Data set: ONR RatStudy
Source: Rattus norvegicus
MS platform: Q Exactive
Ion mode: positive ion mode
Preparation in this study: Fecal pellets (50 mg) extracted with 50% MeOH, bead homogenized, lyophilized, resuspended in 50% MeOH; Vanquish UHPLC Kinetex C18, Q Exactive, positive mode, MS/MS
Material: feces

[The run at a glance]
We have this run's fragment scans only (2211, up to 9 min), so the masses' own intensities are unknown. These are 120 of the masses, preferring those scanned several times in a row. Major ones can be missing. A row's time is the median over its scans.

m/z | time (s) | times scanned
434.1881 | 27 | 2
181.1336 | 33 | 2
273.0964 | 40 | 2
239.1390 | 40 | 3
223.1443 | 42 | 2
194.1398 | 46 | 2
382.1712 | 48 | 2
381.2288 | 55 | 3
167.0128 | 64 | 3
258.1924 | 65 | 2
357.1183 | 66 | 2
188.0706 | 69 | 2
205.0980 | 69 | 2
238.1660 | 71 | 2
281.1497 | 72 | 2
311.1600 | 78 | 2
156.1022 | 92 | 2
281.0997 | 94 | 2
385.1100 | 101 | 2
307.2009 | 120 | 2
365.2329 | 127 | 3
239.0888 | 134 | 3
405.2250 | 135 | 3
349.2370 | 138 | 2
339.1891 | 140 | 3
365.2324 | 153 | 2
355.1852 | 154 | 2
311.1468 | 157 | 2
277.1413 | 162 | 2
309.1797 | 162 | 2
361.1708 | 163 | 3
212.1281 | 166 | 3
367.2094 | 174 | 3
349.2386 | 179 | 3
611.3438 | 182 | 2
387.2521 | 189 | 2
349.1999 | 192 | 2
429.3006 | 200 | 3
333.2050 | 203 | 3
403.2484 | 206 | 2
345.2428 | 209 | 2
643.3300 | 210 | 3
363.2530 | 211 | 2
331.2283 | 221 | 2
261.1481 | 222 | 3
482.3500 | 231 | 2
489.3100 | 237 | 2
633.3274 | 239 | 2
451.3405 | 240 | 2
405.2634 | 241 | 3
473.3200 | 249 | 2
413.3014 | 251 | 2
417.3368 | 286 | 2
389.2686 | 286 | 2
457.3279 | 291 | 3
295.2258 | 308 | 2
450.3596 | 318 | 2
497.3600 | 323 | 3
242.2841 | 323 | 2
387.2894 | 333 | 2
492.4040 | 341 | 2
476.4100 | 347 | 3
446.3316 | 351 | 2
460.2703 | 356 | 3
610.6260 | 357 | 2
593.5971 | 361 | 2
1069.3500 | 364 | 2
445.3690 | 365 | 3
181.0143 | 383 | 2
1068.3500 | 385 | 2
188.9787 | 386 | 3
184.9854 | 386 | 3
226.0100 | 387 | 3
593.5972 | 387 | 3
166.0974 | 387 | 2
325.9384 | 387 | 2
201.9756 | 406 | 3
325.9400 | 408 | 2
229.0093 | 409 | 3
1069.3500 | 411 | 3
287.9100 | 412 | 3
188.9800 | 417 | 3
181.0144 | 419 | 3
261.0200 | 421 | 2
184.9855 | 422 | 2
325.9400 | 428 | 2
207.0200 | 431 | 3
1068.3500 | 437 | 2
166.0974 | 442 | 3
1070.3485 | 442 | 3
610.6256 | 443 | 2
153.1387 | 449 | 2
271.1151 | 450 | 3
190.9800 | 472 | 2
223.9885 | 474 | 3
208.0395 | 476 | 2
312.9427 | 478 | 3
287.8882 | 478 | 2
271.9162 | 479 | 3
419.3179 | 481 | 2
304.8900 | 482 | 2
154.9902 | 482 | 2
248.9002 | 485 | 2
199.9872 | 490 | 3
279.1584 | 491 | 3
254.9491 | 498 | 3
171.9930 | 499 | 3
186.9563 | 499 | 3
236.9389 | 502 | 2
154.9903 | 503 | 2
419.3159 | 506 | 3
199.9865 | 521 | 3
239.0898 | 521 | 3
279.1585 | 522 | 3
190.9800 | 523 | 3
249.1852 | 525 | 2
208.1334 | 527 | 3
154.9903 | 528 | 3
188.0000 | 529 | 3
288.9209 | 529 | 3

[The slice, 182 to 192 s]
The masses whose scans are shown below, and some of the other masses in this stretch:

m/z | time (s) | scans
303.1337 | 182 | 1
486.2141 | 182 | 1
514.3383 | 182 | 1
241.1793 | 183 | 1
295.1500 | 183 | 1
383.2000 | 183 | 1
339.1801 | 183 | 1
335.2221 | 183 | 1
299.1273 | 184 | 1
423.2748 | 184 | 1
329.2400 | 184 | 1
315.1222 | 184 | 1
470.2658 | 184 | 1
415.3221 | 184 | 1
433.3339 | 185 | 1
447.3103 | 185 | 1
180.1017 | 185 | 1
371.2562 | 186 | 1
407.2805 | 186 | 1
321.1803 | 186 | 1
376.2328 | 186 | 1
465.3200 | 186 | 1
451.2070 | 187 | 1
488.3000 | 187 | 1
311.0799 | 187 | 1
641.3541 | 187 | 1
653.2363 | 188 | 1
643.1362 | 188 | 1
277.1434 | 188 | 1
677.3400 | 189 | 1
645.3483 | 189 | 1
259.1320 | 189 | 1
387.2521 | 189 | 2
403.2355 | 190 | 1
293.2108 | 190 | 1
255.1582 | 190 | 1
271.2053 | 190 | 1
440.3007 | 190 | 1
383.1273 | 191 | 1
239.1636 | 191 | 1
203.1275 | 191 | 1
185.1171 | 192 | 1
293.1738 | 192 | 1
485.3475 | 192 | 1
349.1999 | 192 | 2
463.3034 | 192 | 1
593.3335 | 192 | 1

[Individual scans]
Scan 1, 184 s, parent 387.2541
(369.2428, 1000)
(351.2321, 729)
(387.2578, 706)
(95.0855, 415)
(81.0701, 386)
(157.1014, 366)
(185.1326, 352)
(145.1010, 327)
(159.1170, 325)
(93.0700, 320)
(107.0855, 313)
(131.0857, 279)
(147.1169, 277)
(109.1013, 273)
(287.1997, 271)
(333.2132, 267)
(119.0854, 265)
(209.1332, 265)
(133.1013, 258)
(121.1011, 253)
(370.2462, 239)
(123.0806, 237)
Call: Losses from the precursor: H2O to 369.2428, 2 H2O to 351.2321. Small ions: 159.1170 C12H15+, 157.1014 C12H13+, 147.1169 C11H15+, 145.1010 C11H13+, 133.1013 C10H13+, 131.0857 C10H11+, 123.0806 C8H11O+, 119.0854 C9H11+, 109.1013 C8H13+, 107.0855 C8H11+, 95.0855 C7H11+, 93.0700 C7H9+, 81.0701 C6H9+.

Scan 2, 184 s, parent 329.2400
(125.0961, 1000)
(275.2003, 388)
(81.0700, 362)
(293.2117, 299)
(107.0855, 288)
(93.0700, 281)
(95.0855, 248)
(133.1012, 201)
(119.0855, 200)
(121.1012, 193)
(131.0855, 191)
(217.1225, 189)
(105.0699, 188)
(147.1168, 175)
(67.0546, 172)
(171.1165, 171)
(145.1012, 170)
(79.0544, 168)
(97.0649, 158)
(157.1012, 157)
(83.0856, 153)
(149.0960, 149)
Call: Small ions: 119.0855 C9H11+, 107.0855 C8H11+, 105.0699 C8H9+, 97.0649 C6H9O+, 95.0855 C7H11+, 93.0700 C7H9+, 83.0856 C6H11+, 81.0700 C6H9+, 79.0544 C6H7+, 67.0546 C5H7+.

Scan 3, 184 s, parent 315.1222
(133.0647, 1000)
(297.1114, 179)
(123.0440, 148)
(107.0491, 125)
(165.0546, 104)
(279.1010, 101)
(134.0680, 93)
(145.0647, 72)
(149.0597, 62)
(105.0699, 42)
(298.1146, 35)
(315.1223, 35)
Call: C18H19O5+; most likely C18H18O5 as [M+H]+. No structure assigned. (p = 0.97).
Possible structures for C18H18O5 [M+H]+ (probability): 5-Hydroxyenterolactone, O=C1OCC(Cc2cccc(O)c2)C1Cc1cc(O)cc(O)c1, p=0.26; 4'-Hydroxyenterolactone, O=C1OCC(Cc2ccc(O)c(O)c2)C1Cc1cccc(O)c1, p=0.10; 4-Hydroxyenterolactone, O=C1OCC(Cc2cccc(O)c2)C1Cc1ccc(O)c(O)c1, p=0.08; 6'-Hydroxyenterolactone, O=C1OCC(Cc2cc(O)ccc2O)C1Cc1cccc(O)c1, p=0.04; 6-Hydroxyenterolactone, O=C1OCC(Cc2cccc(O)c2)C1Cc1cc(O)ccc1O, p=0.04; none of these, p=0.48
Annotated peaks: 105.0699: C8H9+; 107.0491: C7H7O+; 123.0440: C7H7O2+; 133.0647: C9H9O+; 145.0647: C10H9O+; 149.0597: C9H9O2+; 165.0546: C9H9O3+; 279.1010: C18H15O3+ (loss of 2 H2O); 297.1114: C18H17O4+ (loss of H2O); 315.1223: precursor

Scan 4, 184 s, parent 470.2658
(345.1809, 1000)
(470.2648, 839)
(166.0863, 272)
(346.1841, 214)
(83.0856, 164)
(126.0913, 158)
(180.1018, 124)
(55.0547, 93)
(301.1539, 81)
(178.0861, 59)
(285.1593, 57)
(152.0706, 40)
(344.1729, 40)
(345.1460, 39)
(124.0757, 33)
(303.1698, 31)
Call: Small ions: 83.0856 C6H11+, 55.0547 C4H7+. Tentative formulas, best first: C26H36N3O5+, score 0.08.

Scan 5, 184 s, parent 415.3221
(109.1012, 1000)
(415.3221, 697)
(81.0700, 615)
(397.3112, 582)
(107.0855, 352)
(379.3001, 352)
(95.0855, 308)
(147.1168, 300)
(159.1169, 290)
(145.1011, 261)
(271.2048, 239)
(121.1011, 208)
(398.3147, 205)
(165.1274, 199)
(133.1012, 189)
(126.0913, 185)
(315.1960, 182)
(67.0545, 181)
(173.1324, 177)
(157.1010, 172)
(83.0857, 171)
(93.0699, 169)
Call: Ion formula C27H43O3+; adduct and structure open. (p = 1.00).
Annotated peaks: 67.0545: C5H7+; 81.0700: C6H9+; 83.0857: C6H11+; 93.0699: C7H9+; 95.0855: C7H11+; 107.0855: C8H11+; 109.1012: C8H13+; 133.1012: C10H13+; 145.1011: C11H13+; 147.1168: C11H15+; 157.1010: C12H13+; 159.1169: C12H15+; 165.1274: C11H17O+; 173.1324: C13H17+; 271.2048: C19H27O+; 315.1960: C20H27O3+; 379.3001: C27H39O+ (loss of 2 H2O); 397.3112: C27H41O2+ (loss of H2O); 415.3221: precursor

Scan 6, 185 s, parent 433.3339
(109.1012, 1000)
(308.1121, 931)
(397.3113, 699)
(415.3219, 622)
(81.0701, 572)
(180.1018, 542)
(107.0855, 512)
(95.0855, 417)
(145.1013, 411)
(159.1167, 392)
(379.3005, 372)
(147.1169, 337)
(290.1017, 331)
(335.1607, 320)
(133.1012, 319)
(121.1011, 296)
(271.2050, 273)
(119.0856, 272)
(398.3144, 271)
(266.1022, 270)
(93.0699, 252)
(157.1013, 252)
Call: Ion formula C27H45O4+; adduct and structure open. This scan alone may not settle the call. (p = 0.97).
Annotated peaks: 81.0701: C6H9+; 93.0699: C7H9+; 95.0855: C7H11+; 107.0855: C8H11+; 109.1012: C8H13+; 119.0856: C9H11+; 133.1012: C10H13+; 145.1013: C11H13+; 147.1169: C11H15+; 157.1013: C12H13+; 159.1167: C12H15+; 271.2050: C19H27O+; 379.3005: C27H39O+ (loss of 3 H2O); 397.3113: C27H41O2+ (loss of 2 H2O); 415.3219: C27H43O3+ (loss of H2O)

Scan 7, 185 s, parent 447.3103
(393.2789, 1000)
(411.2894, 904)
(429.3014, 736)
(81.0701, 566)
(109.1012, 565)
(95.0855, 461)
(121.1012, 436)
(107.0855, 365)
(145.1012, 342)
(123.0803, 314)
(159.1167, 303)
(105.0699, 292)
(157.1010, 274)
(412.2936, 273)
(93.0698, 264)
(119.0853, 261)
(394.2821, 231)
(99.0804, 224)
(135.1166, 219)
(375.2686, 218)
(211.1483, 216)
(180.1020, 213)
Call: Ion formula C27H43O5+; adduct and structure open. (p = 1.00).
Annotated peaks: 81.0701: C6H9+; 93.0698: C7H9+; 95.0855: C7H11+; 99.0804: C6H11O+; 105.0699: C8H9+; 107.0855: C8H11+; 109.1012: C8H13+; 119.0853: C9H11+; 123.0803: C8H11O+; 135.1166: C10H15+; 145.1012: C11H13+; 157.1010: C12H13+; 159.1167: C12H15+; 211.1483: C16H19+; 375.2686: C27H35O+; 393.2789: C27H37O2+ (loss of 3 H2O); 411.2894: C27H39O3+ (loss of 2 H2O); 429.3014: C27H41O4+ (loss of H2O)

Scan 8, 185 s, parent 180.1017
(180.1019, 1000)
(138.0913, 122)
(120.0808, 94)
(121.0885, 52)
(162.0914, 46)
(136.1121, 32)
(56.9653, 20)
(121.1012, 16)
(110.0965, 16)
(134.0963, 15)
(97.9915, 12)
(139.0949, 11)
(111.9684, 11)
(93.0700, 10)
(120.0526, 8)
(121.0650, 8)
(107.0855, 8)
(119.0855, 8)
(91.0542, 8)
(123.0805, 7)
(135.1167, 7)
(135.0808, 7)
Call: Ion formula C10H14NO2+; adduct and structure open. Possibly formed in the source. (p = 0.99).
Annotated peaks: 91.0542: C7H7+ (loss of C3H7NO2); 93.0700: C7H9+ (loss of C3H5NO2); 107.0855: C8H11+ (loss of C2H3NO2); 110.0965: C7H12N+ (loss of C3H2O2); 119.0855: C9H11+ (loss of CH3NO2); 120.0808: C8H10N+ (loss of C2H4O2); 121.0650: C8H9O+ (loss of C2H5NO); 123.0805: C8H11O+ (loss of C2H3NO); 134.0963: C9H12N+ (loss of CH2O2); 135.0808: C9H11O+ (loss of CH3NO); 136.1121: C9H14N+ (loss of CO2); 138.0913: C8H12NO+ (loss of C2H2O); 162.0914: C10H12NO+ (loss of H2O); 180.1019: precursor

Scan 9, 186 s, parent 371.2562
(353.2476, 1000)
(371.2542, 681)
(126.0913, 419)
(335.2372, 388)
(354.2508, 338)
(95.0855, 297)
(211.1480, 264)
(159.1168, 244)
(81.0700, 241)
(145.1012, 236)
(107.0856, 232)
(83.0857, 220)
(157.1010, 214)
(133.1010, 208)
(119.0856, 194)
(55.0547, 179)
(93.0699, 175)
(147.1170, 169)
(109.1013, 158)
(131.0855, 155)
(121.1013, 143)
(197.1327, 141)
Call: Small ions: 159.1168 C12H15+, 157.1010 C12H13+, 147.1170 C11H15+, 145.1012 C11H13+, 133.1010 C10H13+, 131.0855 C10H11+, 119.0856 C9H11+, 109.1013 C8H13+, 107.0856 C8H11+, 95.0855 C7H11+, 93.0699 C7H9+, 83.0857 C6H11+, 81.0700 C6H9+, 55.0547 C4H7+.

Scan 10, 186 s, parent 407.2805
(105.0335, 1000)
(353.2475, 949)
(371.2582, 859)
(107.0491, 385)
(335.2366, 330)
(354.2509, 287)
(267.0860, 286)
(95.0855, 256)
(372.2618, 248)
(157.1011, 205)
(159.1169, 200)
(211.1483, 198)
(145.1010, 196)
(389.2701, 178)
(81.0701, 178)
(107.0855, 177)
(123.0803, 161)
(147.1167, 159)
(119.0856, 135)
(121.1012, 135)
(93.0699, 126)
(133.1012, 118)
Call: [M+H]+ of C24H38O5; a weak lead is CC(CCC(=O)O)C1CCC2C3C(=O)C(O)C4CC(O)CCC4(C)C3CCC12C or something close to it. (p = 0.51).
Annotated peaks: 81.0701: C6H9+; 93.0699: C7H9+; 95.0855: C7H11+; 105.0335: C7H5O+; 107.0491: C7H7O+; 107.0855: C8H11+; 119.0856: C9H11+; 123.0803: C8H11O+; 133.1012: C10H13+; 145.1010: C11H13+; 147.1167: C11H15+; 157.1011: C12H13+; 159.1169: C12H15+; 211.1483: C16H19+; 335.2366: C24H31O+; 353.2475: C24H33O2+ (loss of 3 H2O); 371.2582: C24H35O3+ (loss of 2 H2O); 389.2701: C24H37O4+ (loss of H2O)

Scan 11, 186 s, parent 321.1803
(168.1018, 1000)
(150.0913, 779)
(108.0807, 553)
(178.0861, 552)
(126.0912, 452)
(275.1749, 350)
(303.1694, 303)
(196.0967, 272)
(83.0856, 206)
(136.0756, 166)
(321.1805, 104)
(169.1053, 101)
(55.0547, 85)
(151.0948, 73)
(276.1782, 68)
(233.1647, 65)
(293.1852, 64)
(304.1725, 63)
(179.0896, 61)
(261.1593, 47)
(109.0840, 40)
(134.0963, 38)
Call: Ion formula C17H25N2O4+; adduct and structure open. (p = 1.00).
Annotated peaks: 55.0547: C4H7+; 83.0856: C6H11+; 108.0807: C7H10N+; 126.0912: C7H12NO+; 136.0756: C8H10NO+; 150.0913: C9H12NO+; 168.1018: C9H14NO2+; 178.0861: C10H12NO2+; 196.0967: C10H14NO3+; 233.1647: C14H21N2O+ (loss of C3H4O3); 261.1593: C15H21N2O2+ (loss of C2H4O2); 275.1749: C16H23N2O2+ (loss of CH2O2); 293.1852: C16H25N2O3+ (loss of CO); 303.1694: C17H23N2O3+ (loss of H2O); 321.1805: precursor

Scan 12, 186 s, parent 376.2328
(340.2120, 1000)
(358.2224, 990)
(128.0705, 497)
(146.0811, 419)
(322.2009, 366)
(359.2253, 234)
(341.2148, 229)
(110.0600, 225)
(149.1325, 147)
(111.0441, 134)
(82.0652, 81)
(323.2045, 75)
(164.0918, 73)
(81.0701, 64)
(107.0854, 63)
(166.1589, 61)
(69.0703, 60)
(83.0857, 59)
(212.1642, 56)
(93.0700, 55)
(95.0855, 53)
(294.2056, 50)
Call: C18H34NO7+; most likely C18H33NO7 as [M+H]+. No structure assigned. (p = 0.95).
Annotated peaks: 69.0703: C5H9+; 81.0701: C6H9+; 82.0652: C5H8N+; 83.0857: C6H11+; 93.0700: C7H9+; 95.0855: C7H11+; 107.0854: C8H11+; 110.0600: C6H8NO+; 111.0441: C6H7O2+; 128.0705: C6H10NO2+; 146.0811: C6H12NO3+; 149.1325: C11H17+; 164.0918: C6H14NO4+; 166.1589: C11H20N+; 212.1642: C12H22NO2+; 294.2056: C17H28NO3+; 322.2009: C18H28NO4+ (loss of 3 H2O); 340.2120: C18H30NO5+ (loss of 2 H2O); 358.2224: C18H32NO6+ (loss of H2O)

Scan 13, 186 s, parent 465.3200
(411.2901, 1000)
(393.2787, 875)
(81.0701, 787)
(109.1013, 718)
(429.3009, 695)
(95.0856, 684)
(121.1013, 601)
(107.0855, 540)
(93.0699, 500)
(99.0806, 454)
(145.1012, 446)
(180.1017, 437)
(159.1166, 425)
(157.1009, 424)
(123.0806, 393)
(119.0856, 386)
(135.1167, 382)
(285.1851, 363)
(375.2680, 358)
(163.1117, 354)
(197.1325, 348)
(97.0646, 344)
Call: C27H45O6+; most likely C27H44O6 as [M+H]+. No structure assigned. (p = 0.71).
Possible structures for C27H44O6 [M+H]+ (probability): Ecdysone, CC(C(O)CCC(C)(C)O)C1CCC2(O)C3=CC(=O)C4CC(O)C(O)CC4(C)C3CCC12C, p=0.11; 2-Deoxy-20-hydroxyecdysone, CC(C)(O)CCC(O)C(C)(O)C1CCC2(O)C3=CC(=O)C4CC(O)CCC4(C)C3CCC12C, p=0.04; none of these, p=0.85
Annotated peaks: 81.0701: C6H9+; 93.0699: C7H9+; 95.0856: C7H11+; 97.0646: C6H9O+; 99.0806: C6H11O+; 107.0855: C8H11+; 109.1013: C8H13+; 119.0856: C9H11+; 123.0806: C8H11O+; 135.1167: C10H15+; 145.1012: C11H13+; 157.1009: C12H13+; 159.1166: C12H15+; 163.1117: C11H15O+; 197.1325: C15H17+; 375.2680: C27H35O+; 393.2787: C27H37O2+; 411.2901: C27H39O3+ (loss of 3 H2O); 429.3009: C27H41O4+ (loss of 2 H2O)

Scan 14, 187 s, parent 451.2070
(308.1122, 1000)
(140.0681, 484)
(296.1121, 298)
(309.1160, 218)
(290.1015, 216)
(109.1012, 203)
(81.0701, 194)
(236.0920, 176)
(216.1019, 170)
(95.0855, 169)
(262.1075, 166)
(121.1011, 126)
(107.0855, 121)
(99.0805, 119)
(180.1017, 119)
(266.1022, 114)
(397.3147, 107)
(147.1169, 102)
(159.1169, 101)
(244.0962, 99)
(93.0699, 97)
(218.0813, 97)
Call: Ion formula probably C22H31N2O8+. This scan alone may not settle the call. (p = 0.80).
Annotated peaks: 81.0701: C6H9+; 93.0699: C7H9+; 95.0855: C7H11+; 99.0805: C6H11O+; 107.0855: C8H11+; 109.1012: C8H13+; 147.1169: C11H15+; 159.1169: C12H15+; 180.1017: C10H14NO2+; 216.1019: C13H14NO2+; 218.0813: C12H12NO3+; 236.0920: C12H14NO4+; 244.0962: C14H14NO3+; 262.1075: C14H16NO4+; 266.1022: C13H16NO5+; 290.1015: C15H16NO5+; 296.1121: C14H18NO6+; 308.1122: C15H18NO6+

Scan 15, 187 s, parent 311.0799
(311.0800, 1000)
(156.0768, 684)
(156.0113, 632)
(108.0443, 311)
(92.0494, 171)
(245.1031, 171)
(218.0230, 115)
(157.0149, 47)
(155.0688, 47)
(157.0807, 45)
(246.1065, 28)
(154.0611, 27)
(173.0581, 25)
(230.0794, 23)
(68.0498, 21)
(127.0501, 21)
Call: C12H14N4O4S, seen as [M+H]+. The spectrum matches Sulfadimethoxine, COc1cc(NS(=O)(=O)c2ccc(N)cc2)nc(OC)n1 (MSI level 2). Alternative with the same formula: Sulfadoxine (COc1ncnc(NS(=O)(=O)c2ccc(N)cc2)c1OC).
Annotated peaks: 92.0494: C6H6N+; 108.0443: C6H6NO+; 127.0501: C5H7N2O2+; 154.0611: C6H8N3O2+; 156.0113: C6H6NO2S+; 156.0768: C6H10N3O2+; 218.0230: C6H8N3O4S+ (loss of C6H7N); 245.1031: C12H13N4O2+ (loss of H2O2S); 311.0800: precursor

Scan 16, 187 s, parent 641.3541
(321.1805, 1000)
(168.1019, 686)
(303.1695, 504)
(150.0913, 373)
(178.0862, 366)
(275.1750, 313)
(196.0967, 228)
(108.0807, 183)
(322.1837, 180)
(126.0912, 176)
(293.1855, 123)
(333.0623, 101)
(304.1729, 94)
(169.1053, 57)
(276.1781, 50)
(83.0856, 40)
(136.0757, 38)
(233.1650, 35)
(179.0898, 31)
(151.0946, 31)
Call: Ion formula C34H49N4O8+; adduct and structure open. Another ion of the same compound would help confirm this. (p = 0.94).
Annotated peaks: 83.0856: C6H11+; 108.0807: C7H10N+; 126.0912: C7H12NO+; 150.0913: C9H12NO+; 168.1019: C9H14NO2+; 178.0862: C10H12NO2+; 196.0967: C10H14NO3+; 275.1750: C16H23N2O2+; 293.1855: C16H25N2O3+; 303.1695: C17H23N2O3+; 321.1805: C17H25N2O4+

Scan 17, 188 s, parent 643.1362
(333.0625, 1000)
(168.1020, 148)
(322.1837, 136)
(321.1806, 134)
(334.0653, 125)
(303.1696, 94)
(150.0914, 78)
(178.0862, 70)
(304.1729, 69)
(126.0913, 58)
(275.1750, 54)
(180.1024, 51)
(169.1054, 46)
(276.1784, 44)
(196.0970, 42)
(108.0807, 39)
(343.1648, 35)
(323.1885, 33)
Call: Elutes with scan 15, and together they fit one molecule, C12H14N4O4S, as [M+H]+ there and [2M+Na]+ here. Likely Sulfadimethoxine, COc1cc(NS(=O)(=O)c2ccc(N)cc2)nc(OC)n1 (C12H14N4O4S, [2M+Na]+). Another ion of the same compound would help confirm this. (p = 0.71).
Annotated peaks: 126.0913: C7H12NO+; 150.0914: C9H12NO+

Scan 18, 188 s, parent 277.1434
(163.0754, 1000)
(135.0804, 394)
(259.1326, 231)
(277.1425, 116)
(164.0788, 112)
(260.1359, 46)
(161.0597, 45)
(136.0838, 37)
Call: Ion formula C16H21O4+; adduct and structure open. (p = 0.99).
Annotated peaks: 135.0804: C9H11O+; 161.0597: C10H9O2+; 163.0754: C10H11O2+; 259.1326: C16H19O3+ (loss of H2O); 277.1425: precursor

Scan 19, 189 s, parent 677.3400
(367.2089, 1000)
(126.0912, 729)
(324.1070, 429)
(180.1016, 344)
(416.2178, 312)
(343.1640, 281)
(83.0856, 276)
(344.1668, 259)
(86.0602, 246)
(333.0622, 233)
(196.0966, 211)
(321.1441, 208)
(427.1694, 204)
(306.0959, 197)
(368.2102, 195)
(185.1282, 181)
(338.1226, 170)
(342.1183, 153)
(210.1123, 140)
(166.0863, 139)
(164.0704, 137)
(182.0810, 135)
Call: Small ions: 86.0602 C4H8NO+, 83.0856 C6H11+.

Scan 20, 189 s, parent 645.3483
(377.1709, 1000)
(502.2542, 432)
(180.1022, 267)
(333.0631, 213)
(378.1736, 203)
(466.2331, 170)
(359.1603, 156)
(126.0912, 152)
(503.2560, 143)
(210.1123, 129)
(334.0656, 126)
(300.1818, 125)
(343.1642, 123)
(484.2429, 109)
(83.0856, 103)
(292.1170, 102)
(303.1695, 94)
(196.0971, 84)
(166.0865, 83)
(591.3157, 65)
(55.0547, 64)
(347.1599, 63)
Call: C33H49N4O9+; most likely C33H48N4O9 as [M+H]+. No structure assigned. (p = 0.74).
Annotated peaks: 55.0547: C4H7+; 83.0856: C6H11+; 126.0912: C7H12NO+; 166.0865: C9H12NO2+; 180.1022: C10H14NO2+; 196.0971: C10H14NO3+; 210.1123: C11H16NO3+; 292.1170: C15H18NO5+; 300.1818: C15H26NO5+; 303.1695: C17H23N2O3+; 343.1642: C19H23N2O4+; 347.1599: C18H23N2O5+; 359.1603: C19H23N2O5+; 377.1709: C19H25N2O6+; 466.2331: C26H32N3O5+; 484.2429: C26H34N3O6+; 502.2542: C26H36N3O7+; 591.3157: C33H43N4O6+ (loss of 3 H2O)

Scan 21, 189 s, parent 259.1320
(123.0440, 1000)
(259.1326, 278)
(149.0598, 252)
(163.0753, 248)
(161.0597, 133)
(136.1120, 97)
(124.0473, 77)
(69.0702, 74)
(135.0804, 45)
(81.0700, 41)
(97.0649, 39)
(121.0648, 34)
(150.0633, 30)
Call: Ion formula C16H19O3+; adduct and structure open. (p = 0.99).
Annotated peaks: 69.0702: C5H9+; 81.0700: C6H9+; 123.0440: C7H7O2+; 135.0804: C9H11O+; 149.0598: C9H9O2+; 161.0597: C10H9O2+ (loss of C6H10O); 163.0753: C10H11O2+ (loss of C6H8O); 259.1326: precursor

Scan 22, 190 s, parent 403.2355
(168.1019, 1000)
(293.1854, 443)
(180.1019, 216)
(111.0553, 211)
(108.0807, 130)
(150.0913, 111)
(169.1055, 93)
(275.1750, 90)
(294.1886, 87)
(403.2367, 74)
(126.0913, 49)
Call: Ion formula probably C21H31N4O4+. (p = 0.60).
Annotated peaks: 108.0807: C7H10N+; 111.0553: C5H7N2O+; 126.0913: C7H12NO+; 150.0913: C9H12NO+; 168.1019: C9H14NO2+; 180.1019: C10H14NO2+; 275.1750: C16H23N2O2+; 293.1854: C16H25N2O3+; 403.2367: precursor

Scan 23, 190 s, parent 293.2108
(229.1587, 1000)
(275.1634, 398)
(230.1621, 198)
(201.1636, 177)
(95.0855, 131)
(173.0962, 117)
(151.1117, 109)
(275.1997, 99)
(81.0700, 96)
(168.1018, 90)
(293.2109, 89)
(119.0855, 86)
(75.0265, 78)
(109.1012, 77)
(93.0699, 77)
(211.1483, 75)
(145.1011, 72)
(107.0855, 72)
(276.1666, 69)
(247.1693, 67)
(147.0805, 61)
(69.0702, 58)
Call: Ion formula C18H29O3+; adduct and structure open. (p = 1.00).
Annotated peaks: 69.0702: C5H9+; 81.0700: C6H9+; 93.0699: C7H9+; 95.0855: C7H11+; 107.0855: C8H11+; 109.1012: C8H13+; 119.0855: C9H11+; 145.1011: C11H13+; 147.0805: C10H11O+; 151.1117: C10H15O+; 201.1636: C15H21+ (loss of C3H8O3); 211.1483: C16H19+; 229.1587: C16H21O+; 247.1693: C16H23O2+ (loss of C2H6O); 275.1997: C18H27O2+ (loss of H2O); 293.2109: precursor

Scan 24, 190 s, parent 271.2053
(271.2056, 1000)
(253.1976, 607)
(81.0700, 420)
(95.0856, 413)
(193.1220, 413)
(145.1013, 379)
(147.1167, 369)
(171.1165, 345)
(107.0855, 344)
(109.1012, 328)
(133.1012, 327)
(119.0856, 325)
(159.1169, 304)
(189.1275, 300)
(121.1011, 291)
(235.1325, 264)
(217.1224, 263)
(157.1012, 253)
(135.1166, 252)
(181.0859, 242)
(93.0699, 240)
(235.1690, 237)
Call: Ion formula C19H27O+; adduct and structure open. (p = 1.00).
Annotated peaks: 81.0700: C6H9+; 93.0699: C7H9+; 95.0856: C7H11+; 107.0855: C8H11+; 109.1012: C8H13+; 119.0856: C9H11+; 133.1012: C10H13+; 135.1166: C10H15+; 145.1013: C11H13+; 147.1167: C11H15+; 157.1012: C12H13+; 159.1169: C12H15+; 171.1165: C13H15+; 189.1275: C13H17O+ (loss of C6H10); 271.2056: precursor

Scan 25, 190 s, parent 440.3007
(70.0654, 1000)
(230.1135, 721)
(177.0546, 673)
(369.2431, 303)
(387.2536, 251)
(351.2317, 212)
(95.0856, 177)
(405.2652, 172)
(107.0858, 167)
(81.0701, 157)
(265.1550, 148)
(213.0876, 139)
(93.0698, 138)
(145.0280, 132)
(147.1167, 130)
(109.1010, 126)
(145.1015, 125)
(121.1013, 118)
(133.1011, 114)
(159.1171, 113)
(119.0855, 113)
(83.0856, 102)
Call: Ion formula C24H42NO6+; adduct and structure open. (p = 0.92).
Annotated peaks: 81.0701: C6H9+; 83.0856: C6H11+; 93.0698: C7H9+; 95.0856: C7H11+; 107.0858: C8H11+; 109.1010: C8H13+; 119.0855: C9H11+; 133.1011: C10H13+; 145.0280: C9H5O2+; 145.1015: C11H13+; 147.1167: C11H15+; 159.1171: C12H15+; 177.0546: C10H9O3+; 351.2317: C24H31O2+; 369.2431: C24H33O3+; 387.2536: C24H35O4+ (loss of 2 H2O + NH3); 405.2652: C24H37O5+ (loss of H2O + NH3)

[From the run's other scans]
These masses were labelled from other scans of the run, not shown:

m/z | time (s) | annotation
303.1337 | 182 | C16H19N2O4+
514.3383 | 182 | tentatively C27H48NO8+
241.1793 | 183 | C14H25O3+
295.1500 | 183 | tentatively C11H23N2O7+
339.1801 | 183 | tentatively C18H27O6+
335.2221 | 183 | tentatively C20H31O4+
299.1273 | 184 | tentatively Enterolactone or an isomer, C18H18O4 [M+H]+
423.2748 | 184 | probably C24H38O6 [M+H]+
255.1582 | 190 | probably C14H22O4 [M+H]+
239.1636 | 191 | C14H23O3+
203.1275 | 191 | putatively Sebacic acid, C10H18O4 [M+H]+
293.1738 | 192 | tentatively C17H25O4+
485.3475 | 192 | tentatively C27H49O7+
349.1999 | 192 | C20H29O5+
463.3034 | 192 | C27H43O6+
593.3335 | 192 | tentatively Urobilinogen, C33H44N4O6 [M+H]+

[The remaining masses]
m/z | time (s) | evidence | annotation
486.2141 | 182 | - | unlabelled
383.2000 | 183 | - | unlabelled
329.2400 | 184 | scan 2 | unlabelled
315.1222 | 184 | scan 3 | probably C18H18O5 [M+H]+
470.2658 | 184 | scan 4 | unlabelled
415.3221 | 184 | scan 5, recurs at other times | C27H43O3+ (perhaps background, or a peak's tail)
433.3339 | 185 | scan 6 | probably C27H45O4+
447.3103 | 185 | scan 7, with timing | probably [M+H-H2O]+ of the molecule that gives 465.3200 (C27H44O6)
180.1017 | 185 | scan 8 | C10H14NO2+
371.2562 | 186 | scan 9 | unlabelled
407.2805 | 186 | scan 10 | tentatively CC(CCC(=O)O)C1CCC2C3C(=O)C(O)C4CC(O)CCC4(C)C3CCC12C or an isomer, C24H38O5 [M+H]+
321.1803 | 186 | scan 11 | C17H25N2O4+
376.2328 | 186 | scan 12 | probably C18H33NO7 [M+H]+
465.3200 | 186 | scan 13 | probably C27H44O6 [M+H]+
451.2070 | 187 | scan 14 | tentatively C22H31N2O8+
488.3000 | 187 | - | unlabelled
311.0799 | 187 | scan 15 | putatively Sulfadimethoxine or an isomer, C12H14N4O4S [M+H]+, often an added standard
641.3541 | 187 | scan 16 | probably C34H49N4O8+
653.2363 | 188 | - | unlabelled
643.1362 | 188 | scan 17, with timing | probably [2M+Na]+ of the molecule that gives 311.0799 (putatively Sulfadimethoxine or an isomer), often an added standard
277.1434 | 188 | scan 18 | C16H21O4+
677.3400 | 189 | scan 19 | unlabelled
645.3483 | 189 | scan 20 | probably C33H48N4O9 [M+H]+
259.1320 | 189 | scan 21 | C16H19O3+
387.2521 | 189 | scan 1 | unlabelled
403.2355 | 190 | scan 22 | tentatively C21H31N4O4+
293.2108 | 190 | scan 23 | C18H29O3+
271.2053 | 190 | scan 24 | C19H27O+
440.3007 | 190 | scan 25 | C24H42NO6+
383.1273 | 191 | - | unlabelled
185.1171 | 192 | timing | probably [M+H-H2O]+ of the molecule that gives 203.1275 (putatively Sebacic acid)

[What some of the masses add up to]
- At 186 s, 2 masses probably come from one molecule, C27H44O6: 465.3200 [M+H]+ and 447.3103 [M+H-H2O]+.
- At 187 s, 2 masses probably come from one molecule, putatively Sulfadimethoxine or an isomer (C12H14N4O4S), often an added standard: 311.0799 [M+H]+ and 643.1362 [2M+Na]+.
- At 191 s, 2 masses probably come from one molecule, putatively Sebacic acid (C10H18O4): 203.1275 [M+H]+ and 185.1171 [M+H-H2O]+.